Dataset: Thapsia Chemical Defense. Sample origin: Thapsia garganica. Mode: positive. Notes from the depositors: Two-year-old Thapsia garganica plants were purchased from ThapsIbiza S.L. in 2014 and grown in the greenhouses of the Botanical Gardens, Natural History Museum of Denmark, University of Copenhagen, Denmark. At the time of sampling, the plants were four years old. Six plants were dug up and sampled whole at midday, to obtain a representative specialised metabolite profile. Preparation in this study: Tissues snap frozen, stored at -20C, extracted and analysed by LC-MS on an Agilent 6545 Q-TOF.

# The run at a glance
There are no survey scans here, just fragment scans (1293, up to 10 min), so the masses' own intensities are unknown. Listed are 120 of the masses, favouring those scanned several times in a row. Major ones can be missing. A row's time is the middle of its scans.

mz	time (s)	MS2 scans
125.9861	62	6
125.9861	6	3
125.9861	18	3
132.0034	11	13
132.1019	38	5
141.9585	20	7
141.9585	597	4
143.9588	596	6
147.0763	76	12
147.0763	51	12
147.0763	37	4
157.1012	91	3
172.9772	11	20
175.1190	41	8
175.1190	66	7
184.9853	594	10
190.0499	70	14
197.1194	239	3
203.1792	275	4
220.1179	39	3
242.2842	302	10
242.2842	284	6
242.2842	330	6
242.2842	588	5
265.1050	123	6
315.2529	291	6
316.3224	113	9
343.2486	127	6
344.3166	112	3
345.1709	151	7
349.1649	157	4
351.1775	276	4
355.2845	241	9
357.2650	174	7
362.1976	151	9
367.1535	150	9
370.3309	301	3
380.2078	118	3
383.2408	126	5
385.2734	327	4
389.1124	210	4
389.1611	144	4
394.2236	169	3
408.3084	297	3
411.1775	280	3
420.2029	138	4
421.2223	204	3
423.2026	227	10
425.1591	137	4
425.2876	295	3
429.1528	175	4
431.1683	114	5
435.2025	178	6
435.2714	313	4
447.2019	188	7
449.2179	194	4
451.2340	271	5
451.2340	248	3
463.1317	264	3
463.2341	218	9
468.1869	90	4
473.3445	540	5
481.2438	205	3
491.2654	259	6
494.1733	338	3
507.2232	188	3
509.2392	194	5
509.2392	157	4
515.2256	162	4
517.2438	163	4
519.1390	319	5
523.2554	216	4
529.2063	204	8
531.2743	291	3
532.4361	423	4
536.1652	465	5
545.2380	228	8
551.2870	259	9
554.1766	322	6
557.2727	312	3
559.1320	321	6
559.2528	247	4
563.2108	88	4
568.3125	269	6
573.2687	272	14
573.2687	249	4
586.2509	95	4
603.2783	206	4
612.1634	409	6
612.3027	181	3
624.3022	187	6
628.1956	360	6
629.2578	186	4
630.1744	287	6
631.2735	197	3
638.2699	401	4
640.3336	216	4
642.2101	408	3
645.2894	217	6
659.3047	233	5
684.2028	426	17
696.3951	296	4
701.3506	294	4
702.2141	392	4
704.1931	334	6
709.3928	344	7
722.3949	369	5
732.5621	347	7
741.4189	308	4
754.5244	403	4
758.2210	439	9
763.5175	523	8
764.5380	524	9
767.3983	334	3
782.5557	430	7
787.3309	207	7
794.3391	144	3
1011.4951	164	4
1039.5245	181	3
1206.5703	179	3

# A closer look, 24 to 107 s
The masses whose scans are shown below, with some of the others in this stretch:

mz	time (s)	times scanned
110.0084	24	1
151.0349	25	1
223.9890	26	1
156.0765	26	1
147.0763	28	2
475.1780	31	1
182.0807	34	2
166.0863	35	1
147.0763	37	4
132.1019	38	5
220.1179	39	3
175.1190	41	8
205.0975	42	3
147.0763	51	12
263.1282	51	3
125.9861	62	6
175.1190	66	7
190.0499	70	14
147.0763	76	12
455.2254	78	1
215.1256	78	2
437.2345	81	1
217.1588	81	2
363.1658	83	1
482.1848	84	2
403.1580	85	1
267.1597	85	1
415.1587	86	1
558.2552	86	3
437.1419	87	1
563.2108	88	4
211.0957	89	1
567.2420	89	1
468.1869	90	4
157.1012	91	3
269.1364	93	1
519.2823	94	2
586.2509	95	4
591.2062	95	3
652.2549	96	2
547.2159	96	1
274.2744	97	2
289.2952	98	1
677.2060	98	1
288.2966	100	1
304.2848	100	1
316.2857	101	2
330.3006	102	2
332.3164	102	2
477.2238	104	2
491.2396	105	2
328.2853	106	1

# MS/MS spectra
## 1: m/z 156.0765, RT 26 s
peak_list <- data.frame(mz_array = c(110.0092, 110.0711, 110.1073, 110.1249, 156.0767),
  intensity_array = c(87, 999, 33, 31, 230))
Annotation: Neutral losses: CH2O2 to 110.0711. [M+H]+ of C6H9N3O2; best candidate, uncertain: histidine, NC(Cc1c[nH]cn1)C(=O)O.
Candidates for C6H9N3O2 [M+H]+, with the chance of each: histidine, NC(Cc1c[nH]cn1)C(=O)O: 0.56; 3-(1-Pyrazolyl)-alanine, NC(Cn1cccn1)C(=O)O: 0.06; Cc1ncc(N)n1CC(=O)O (in silico): 0.03; other: 0.35

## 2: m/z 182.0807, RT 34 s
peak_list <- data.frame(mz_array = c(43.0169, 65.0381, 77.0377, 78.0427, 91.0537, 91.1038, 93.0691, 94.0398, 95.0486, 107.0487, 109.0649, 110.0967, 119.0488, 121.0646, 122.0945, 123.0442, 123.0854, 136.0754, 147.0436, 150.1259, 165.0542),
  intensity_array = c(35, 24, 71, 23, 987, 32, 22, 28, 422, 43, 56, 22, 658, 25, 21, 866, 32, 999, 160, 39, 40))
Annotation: Assigned product ions: 136.0754 C8H10NO+, 91.0537 C7H7+. [M+H]+ of Tyrosine (C9H11NO3); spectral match. c1cc(O)ccc1CC(N)C(=O)O Stereochemistry is not determined.

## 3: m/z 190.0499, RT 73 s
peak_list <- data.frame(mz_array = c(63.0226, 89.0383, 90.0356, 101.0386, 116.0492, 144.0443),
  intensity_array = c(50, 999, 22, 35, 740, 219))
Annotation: C10H7NO3, seen as [M+H]+. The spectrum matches Kynurenic acid, O=C(O)c1cc(O)c2ccccc2n1 (MSI level 2).

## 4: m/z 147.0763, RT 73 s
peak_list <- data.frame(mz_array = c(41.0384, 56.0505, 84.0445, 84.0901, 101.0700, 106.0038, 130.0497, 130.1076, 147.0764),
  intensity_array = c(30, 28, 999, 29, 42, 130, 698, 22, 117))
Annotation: Ion C5H11N2O3+, likely [M+H]+ of C5H10N2O3; structure open.
Candidates for C5H10N2O3 [M+H]+, with the chance of each: Glutamine, NC(=O)CCC(N)C(=O)O: 0.13; [(1R)-1,4-diamino-4-oxobutyl] formate, NC(=O)CCC(N)OC=O: 0.03; other: 0.84

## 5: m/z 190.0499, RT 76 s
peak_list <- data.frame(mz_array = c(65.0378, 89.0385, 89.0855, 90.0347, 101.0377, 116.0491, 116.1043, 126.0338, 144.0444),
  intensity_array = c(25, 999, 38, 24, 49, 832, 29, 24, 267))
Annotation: Assigned product ions: 144.0444 C9H6NO+, 116.0491 C8H6N+, 101.0377 C8H5+, 89.0385 C7H5+. Neutral formula C10H7NO3 ([M+H]+); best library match Kynurenic acid, SMILES O=C(O)c1cc(O)c2ccccc2n1.

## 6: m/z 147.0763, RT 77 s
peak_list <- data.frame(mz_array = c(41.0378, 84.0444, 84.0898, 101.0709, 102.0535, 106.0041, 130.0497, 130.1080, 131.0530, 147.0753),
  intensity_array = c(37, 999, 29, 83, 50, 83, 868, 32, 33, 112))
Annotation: Best structure, with high confidence: Glutamine, NC(=O)CCC(N)C(=O)O (C5H10N2O3, [M+H]+).
Candidates for C5H10N2O3 [M+H]+, with the chance of each: Glutamine, NC(=O)CCC(N)C(=O)O: 0.91; other: 0.09

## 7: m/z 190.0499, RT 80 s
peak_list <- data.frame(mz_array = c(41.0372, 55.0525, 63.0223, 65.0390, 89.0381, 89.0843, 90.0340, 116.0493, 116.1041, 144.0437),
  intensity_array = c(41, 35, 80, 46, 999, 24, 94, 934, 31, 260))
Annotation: Level 2: Kynurenic acid | C10H7NO3 | [M+H]+ | O=C(O)c1cc(O)c2ccccc2n1 Regioisomers cannot be ruled out by MS2.

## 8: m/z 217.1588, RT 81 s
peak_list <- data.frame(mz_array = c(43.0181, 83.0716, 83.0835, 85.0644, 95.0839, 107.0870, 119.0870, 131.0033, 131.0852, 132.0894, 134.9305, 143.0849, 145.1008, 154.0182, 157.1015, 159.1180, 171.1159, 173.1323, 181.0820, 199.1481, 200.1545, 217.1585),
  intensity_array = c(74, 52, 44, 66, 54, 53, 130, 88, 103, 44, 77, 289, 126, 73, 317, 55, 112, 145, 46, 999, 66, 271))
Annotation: Assigned product ions: 199.1481 C15H19+, 157.1015 C12H13+. The ion is C15H21O+.
Candidates for C15H22O2 [M+H-H2O]+, with the chance of each: C=C(C(=O)O)C1CC=C2CCCC(C)C2(C)C1: 0.14; other: 0.86

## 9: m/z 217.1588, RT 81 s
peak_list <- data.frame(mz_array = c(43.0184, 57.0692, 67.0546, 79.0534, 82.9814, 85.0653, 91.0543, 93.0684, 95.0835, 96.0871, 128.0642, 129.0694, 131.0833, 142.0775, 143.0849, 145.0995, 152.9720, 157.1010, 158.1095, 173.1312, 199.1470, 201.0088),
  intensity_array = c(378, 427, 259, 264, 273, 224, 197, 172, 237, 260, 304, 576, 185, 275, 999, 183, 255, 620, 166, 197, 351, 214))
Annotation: Fragments: 157.1010 C12H13+, 143.0849 C11H11+, 129.0694 C10H9+, 57.0692 C4H9+. The ion is C15H21O+.

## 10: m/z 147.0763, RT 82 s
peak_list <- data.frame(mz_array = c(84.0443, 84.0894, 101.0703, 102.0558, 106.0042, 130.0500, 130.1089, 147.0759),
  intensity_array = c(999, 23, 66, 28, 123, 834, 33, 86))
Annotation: Best structure, with high confidence: Glutamine, NC(=O)CCC(N)C(=O)O (C5H10N2O3, [M+H]+).
Candidates for C5H10N2O3 [M+H]+, with the chance of each: Glutamine, NC(=O)CCC(N)C(=O)O: 0.91; other: 0.09

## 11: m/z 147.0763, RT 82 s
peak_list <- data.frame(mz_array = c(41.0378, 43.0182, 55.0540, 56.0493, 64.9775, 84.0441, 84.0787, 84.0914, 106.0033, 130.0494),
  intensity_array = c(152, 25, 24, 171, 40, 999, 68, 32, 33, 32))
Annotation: Best structure, with high confidence: Glutamine, NC(=O)CCC(N)C(=O)O (C5H10N2O3, [M+H]+).
Candidates for C5H10N2O3 [M+H]+, with the chance of each: Glutamine, NC(=O)CCC(N)C(=O)O: 0.93; other: 0.07

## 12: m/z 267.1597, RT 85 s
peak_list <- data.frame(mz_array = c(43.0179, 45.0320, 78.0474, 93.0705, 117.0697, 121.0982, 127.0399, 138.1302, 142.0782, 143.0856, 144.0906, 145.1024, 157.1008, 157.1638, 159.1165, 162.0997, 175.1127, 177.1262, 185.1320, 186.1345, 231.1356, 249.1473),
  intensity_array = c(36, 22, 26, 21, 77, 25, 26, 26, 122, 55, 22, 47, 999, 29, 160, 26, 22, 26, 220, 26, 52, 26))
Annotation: Fragment formulas: 185.1320 C14H17+, 157.1008 C12H13+. Ion C15H23O4+, likely [M+H]+ of C15H22O4; structure open.

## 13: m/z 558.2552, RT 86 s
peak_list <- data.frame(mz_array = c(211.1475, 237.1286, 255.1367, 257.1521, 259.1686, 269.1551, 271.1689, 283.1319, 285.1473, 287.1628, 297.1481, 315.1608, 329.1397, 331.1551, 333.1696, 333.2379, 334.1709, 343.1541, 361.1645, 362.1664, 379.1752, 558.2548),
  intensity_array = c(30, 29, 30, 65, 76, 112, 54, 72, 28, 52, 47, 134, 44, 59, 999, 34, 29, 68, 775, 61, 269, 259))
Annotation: Ion C26H40NO12+, likely [M+NH4]+ of C26H36O12; structure open.

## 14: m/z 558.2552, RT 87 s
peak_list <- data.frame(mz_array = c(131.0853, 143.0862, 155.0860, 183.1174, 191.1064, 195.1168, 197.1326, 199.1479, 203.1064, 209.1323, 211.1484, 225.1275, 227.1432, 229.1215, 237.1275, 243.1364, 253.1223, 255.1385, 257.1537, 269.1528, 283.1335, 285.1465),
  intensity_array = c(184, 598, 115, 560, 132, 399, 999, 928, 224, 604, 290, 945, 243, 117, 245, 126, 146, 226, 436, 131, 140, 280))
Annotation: Assigned product ions: 225.1275 C16H17O+, 209.1323 C16H17+, 199.1479 C15H19+, 197.1326 C15H17+. Ion C26H40NO12+, likely [M+NH4]+ of C26H36O12; structure open.

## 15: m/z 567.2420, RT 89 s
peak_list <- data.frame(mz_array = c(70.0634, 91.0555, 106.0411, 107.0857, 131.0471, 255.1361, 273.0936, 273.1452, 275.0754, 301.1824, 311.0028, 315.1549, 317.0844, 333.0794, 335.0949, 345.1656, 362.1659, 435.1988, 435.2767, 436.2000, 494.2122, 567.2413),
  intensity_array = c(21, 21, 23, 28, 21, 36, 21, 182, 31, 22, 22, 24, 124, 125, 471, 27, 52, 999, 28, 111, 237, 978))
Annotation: Assigned product ions: 335.0949 C11H20NaO10+, 317.0844 C11H18NaO9+, 273.1452 C15H22NaO3+. Ion C26H40NaO12+, likely [M+Na]+ of C26H40O12; structure open.

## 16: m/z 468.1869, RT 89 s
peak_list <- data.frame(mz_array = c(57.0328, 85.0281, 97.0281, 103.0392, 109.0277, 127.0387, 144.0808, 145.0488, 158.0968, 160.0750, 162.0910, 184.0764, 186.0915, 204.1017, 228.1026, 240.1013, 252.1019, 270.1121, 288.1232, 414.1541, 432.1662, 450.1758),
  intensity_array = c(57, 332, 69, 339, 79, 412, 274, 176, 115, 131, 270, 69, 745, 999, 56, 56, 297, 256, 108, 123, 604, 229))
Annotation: Fragments: 432.1662 C22H26NO8+, 204.1017 C12H14NO2+, 186.0915 C12H12NO+, 127.0387 C6H7O3+, 103.0392 C4H7O3+, 85.0281 C4H5O2+. The ion is C22H30NO10+.

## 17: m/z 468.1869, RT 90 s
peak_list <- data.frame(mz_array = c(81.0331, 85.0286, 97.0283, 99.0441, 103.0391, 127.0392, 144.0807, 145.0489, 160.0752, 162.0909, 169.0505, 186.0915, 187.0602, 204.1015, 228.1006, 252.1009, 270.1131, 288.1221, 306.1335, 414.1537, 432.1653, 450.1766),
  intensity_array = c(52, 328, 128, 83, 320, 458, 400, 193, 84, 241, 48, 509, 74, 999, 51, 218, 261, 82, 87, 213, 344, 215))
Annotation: Peaks explained: 204.1015 C12H14NO2+, 186.0915 C12H12NO+. The ion is C22H30NO10+.

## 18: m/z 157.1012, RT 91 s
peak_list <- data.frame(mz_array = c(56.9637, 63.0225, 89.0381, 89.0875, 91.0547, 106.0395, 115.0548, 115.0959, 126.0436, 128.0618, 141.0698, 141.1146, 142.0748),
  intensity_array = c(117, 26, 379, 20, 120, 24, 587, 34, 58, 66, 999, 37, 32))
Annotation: Fragments: 141.0698 C11H9+, 115.0548 C9H7+, 89.0381 C7H5+. The ion is C12H13+.

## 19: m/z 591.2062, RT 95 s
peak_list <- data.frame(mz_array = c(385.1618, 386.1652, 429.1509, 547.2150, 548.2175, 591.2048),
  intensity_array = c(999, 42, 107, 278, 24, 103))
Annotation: Neutral losses: CO2 to 547.2150, C6H10O5 to 429.1509. Ion C27H36NaO13+, likely [M+Na]+ of C27H36O13; structure open. This ion alone may not settle the call.

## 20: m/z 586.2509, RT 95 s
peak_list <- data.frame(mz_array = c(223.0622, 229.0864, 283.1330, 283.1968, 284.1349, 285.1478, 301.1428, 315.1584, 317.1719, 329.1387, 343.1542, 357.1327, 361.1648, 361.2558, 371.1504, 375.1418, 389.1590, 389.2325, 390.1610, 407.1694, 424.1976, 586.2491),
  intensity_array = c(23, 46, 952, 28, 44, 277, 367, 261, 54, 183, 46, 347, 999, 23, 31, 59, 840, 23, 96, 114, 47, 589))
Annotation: Appears at about the same time as scan 19, and the two masses fit one molecule, C27H36O13, as [M+Na]+ there and [M+NH4]+ here. So this ion is probably C27H40NO13+.

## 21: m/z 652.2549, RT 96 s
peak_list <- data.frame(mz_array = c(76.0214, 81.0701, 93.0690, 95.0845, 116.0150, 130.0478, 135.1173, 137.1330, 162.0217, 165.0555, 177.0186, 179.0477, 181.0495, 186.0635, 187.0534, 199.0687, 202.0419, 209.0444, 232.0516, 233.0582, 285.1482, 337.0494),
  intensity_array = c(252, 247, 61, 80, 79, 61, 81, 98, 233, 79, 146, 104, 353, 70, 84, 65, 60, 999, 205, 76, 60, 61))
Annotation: Assigned ions: 209.0444 C10H9O5+, 181.0495 C9H9O4+. Tentative composition C30H42N3O11S+.

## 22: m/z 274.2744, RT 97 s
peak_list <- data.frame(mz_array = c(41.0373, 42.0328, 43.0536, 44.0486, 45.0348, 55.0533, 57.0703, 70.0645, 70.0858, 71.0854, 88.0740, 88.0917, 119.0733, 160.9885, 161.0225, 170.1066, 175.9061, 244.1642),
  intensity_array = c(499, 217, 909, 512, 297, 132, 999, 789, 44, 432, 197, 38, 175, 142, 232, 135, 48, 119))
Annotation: Assigned product ions: 71.0854 C5H11+, 70.0645 C4H8N+, 57.0703 C4H9+, 44.0486 C2H6N+, 43.0536 C3H7+, 42.0328 C2H4N+. Ion C16H36NO2+, likely [M+H]+ of C16H35NO2; structure open.

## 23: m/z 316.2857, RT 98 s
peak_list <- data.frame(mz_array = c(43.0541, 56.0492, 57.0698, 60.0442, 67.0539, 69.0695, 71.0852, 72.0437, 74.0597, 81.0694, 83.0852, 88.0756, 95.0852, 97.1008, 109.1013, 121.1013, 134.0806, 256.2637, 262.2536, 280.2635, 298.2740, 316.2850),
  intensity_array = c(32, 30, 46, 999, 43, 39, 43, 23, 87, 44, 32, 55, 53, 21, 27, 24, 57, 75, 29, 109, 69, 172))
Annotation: Ion C18H38NO3+, likely [M+H]+ of C18H37NO3; structure open.

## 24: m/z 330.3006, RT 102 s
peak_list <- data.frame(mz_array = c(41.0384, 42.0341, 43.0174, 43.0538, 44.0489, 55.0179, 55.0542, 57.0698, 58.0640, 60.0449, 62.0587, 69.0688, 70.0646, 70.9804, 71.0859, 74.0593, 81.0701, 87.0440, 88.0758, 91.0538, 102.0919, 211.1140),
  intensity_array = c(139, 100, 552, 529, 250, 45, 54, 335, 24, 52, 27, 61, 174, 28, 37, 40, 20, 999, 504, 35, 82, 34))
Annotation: Assigned product ions: 88.0758 C4H10NO+, 87.0440 C4H7O2+, 57.0698 C4H9+, 44.0489 C2H6N+, 43.0538 C3H7+, 43.0174 C2H3O+. Ion C19H40NO3+, likely [M+H]+ of C19H39NO3; structure open.
Candidates for C19H39NO3 [M+H]+, with the chance of each: CCCCCCCCCCCCCN(CCO)CCOC(C)=O (in silico): 0.11; other: 0.89

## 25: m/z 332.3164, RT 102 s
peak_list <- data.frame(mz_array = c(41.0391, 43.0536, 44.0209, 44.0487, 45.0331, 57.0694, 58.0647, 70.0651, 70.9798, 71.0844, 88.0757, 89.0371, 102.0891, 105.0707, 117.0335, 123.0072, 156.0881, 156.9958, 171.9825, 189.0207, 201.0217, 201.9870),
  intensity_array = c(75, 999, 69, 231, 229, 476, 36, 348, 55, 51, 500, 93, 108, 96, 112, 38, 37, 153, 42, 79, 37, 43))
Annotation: Assigned product ions: 88.0757 C4H10NO+, 70.0651 C4H8N+, 57.0694 C4H9+, 43.0536 C3H7+. The ion is C19H42NO3+. Class: Organonitrogen compounds.

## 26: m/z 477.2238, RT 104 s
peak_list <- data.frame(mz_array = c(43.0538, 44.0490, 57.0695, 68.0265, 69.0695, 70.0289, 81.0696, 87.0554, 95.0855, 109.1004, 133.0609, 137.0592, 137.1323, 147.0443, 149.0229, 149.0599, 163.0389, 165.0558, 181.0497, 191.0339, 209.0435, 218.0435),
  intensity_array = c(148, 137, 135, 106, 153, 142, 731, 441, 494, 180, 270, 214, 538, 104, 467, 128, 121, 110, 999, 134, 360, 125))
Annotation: The ion is C24H33N2O8+.

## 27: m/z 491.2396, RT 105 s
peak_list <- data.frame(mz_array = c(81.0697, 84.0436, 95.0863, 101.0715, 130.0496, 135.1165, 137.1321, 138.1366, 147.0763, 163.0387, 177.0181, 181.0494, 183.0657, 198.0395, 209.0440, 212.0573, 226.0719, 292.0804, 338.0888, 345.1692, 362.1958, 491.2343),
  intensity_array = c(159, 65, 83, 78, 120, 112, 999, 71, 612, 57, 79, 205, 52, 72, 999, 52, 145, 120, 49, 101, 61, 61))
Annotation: Tentative composition C25H35N2O8+. This scan alone may not settle the call.

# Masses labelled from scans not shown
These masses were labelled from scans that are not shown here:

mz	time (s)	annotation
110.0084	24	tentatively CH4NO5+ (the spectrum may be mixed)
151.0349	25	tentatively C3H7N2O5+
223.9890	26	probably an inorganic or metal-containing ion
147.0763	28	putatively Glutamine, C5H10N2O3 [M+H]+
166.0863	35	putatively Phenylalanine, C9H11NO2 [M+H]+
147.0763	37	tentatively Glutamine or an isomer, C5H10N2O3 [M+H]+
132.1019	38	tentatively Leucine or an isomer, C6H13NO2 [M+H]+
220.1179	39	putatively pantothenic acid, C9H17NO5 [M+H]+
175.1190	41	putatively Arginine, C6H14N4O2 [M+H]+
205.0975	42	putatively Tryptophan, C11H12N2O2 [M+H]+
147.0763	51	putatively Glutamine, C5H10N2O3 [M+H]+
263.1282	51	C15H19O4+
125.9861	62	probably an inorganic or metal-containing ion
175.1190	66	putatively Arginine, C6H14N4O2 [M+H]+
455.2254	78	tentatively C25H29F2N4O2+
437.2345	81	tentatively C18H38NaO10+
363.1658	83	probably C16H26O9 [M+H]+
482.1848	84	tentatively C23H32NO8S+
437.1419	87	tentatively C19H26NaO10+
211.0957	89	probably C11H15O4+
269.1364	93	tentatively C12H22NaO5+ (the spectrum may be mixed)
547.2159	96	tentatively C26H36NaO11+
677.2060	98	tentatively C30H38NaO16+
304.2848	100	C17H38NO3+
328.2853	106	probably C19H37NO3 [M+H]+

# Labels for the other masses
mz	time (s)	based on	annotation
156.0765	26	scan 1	tentatively histidine, C6H9N3O2 [M+H]+
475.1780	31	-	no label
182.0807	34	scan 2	putatively Tyrosine, C9H11NO3 [M+H]+
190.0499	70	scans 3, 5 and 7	putatively Kynurenic acid, C10H7NO3 [M+H]+
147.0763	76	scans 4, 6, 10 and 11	Glutamine, C5H10N2O3 [M+H]+
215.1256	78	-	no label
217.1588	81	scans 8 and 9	C15H21O+
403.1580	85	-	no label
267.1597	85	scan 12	probably C15H22O4 [M+H]+
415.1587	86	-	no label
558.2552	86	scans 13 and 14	probably C26H36O12 [M+NH4]+
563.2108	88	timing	probably [M+Na]+ of the molecule that gives 558.2552 (C26H36O12)
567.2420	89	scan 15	probably C26H40O12 [M+Na]+
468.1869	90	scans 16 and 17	C22H30NO10+
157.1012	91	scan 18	C12H13+
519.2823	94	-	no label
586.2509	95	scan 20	probably C27H36O13 [M+NH4]+
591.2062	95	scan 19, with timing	probably [M+Na]+ of the molecule that gives 586.2509 (C27H36O13)
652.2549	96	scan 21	tentatively C30H42N3O11S+
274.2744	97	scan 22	probably C16H35NO2 [M+H]+
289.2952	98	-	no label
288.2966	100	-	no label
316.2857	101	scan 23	probably C18H37NO3 [M+H]+
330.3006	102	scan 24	probably C19H39NO3 [M+H]+
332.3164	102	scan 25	C19H42NO3+
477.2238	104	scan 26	C24H33N2O8+
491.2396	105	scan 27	tentatively C25H35N2O8+

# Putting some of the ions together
- At 86 s, 2 masses probably come from one molecule, C26H36O12: 558.2552 [M+NH4]+ and 563.2108 [M+Na]+.
- At 95 s, 2 masses probably come from one molecule, C27H36O13: 586.2509 [M+NH4]+ and 591.2062 [M+Na]+.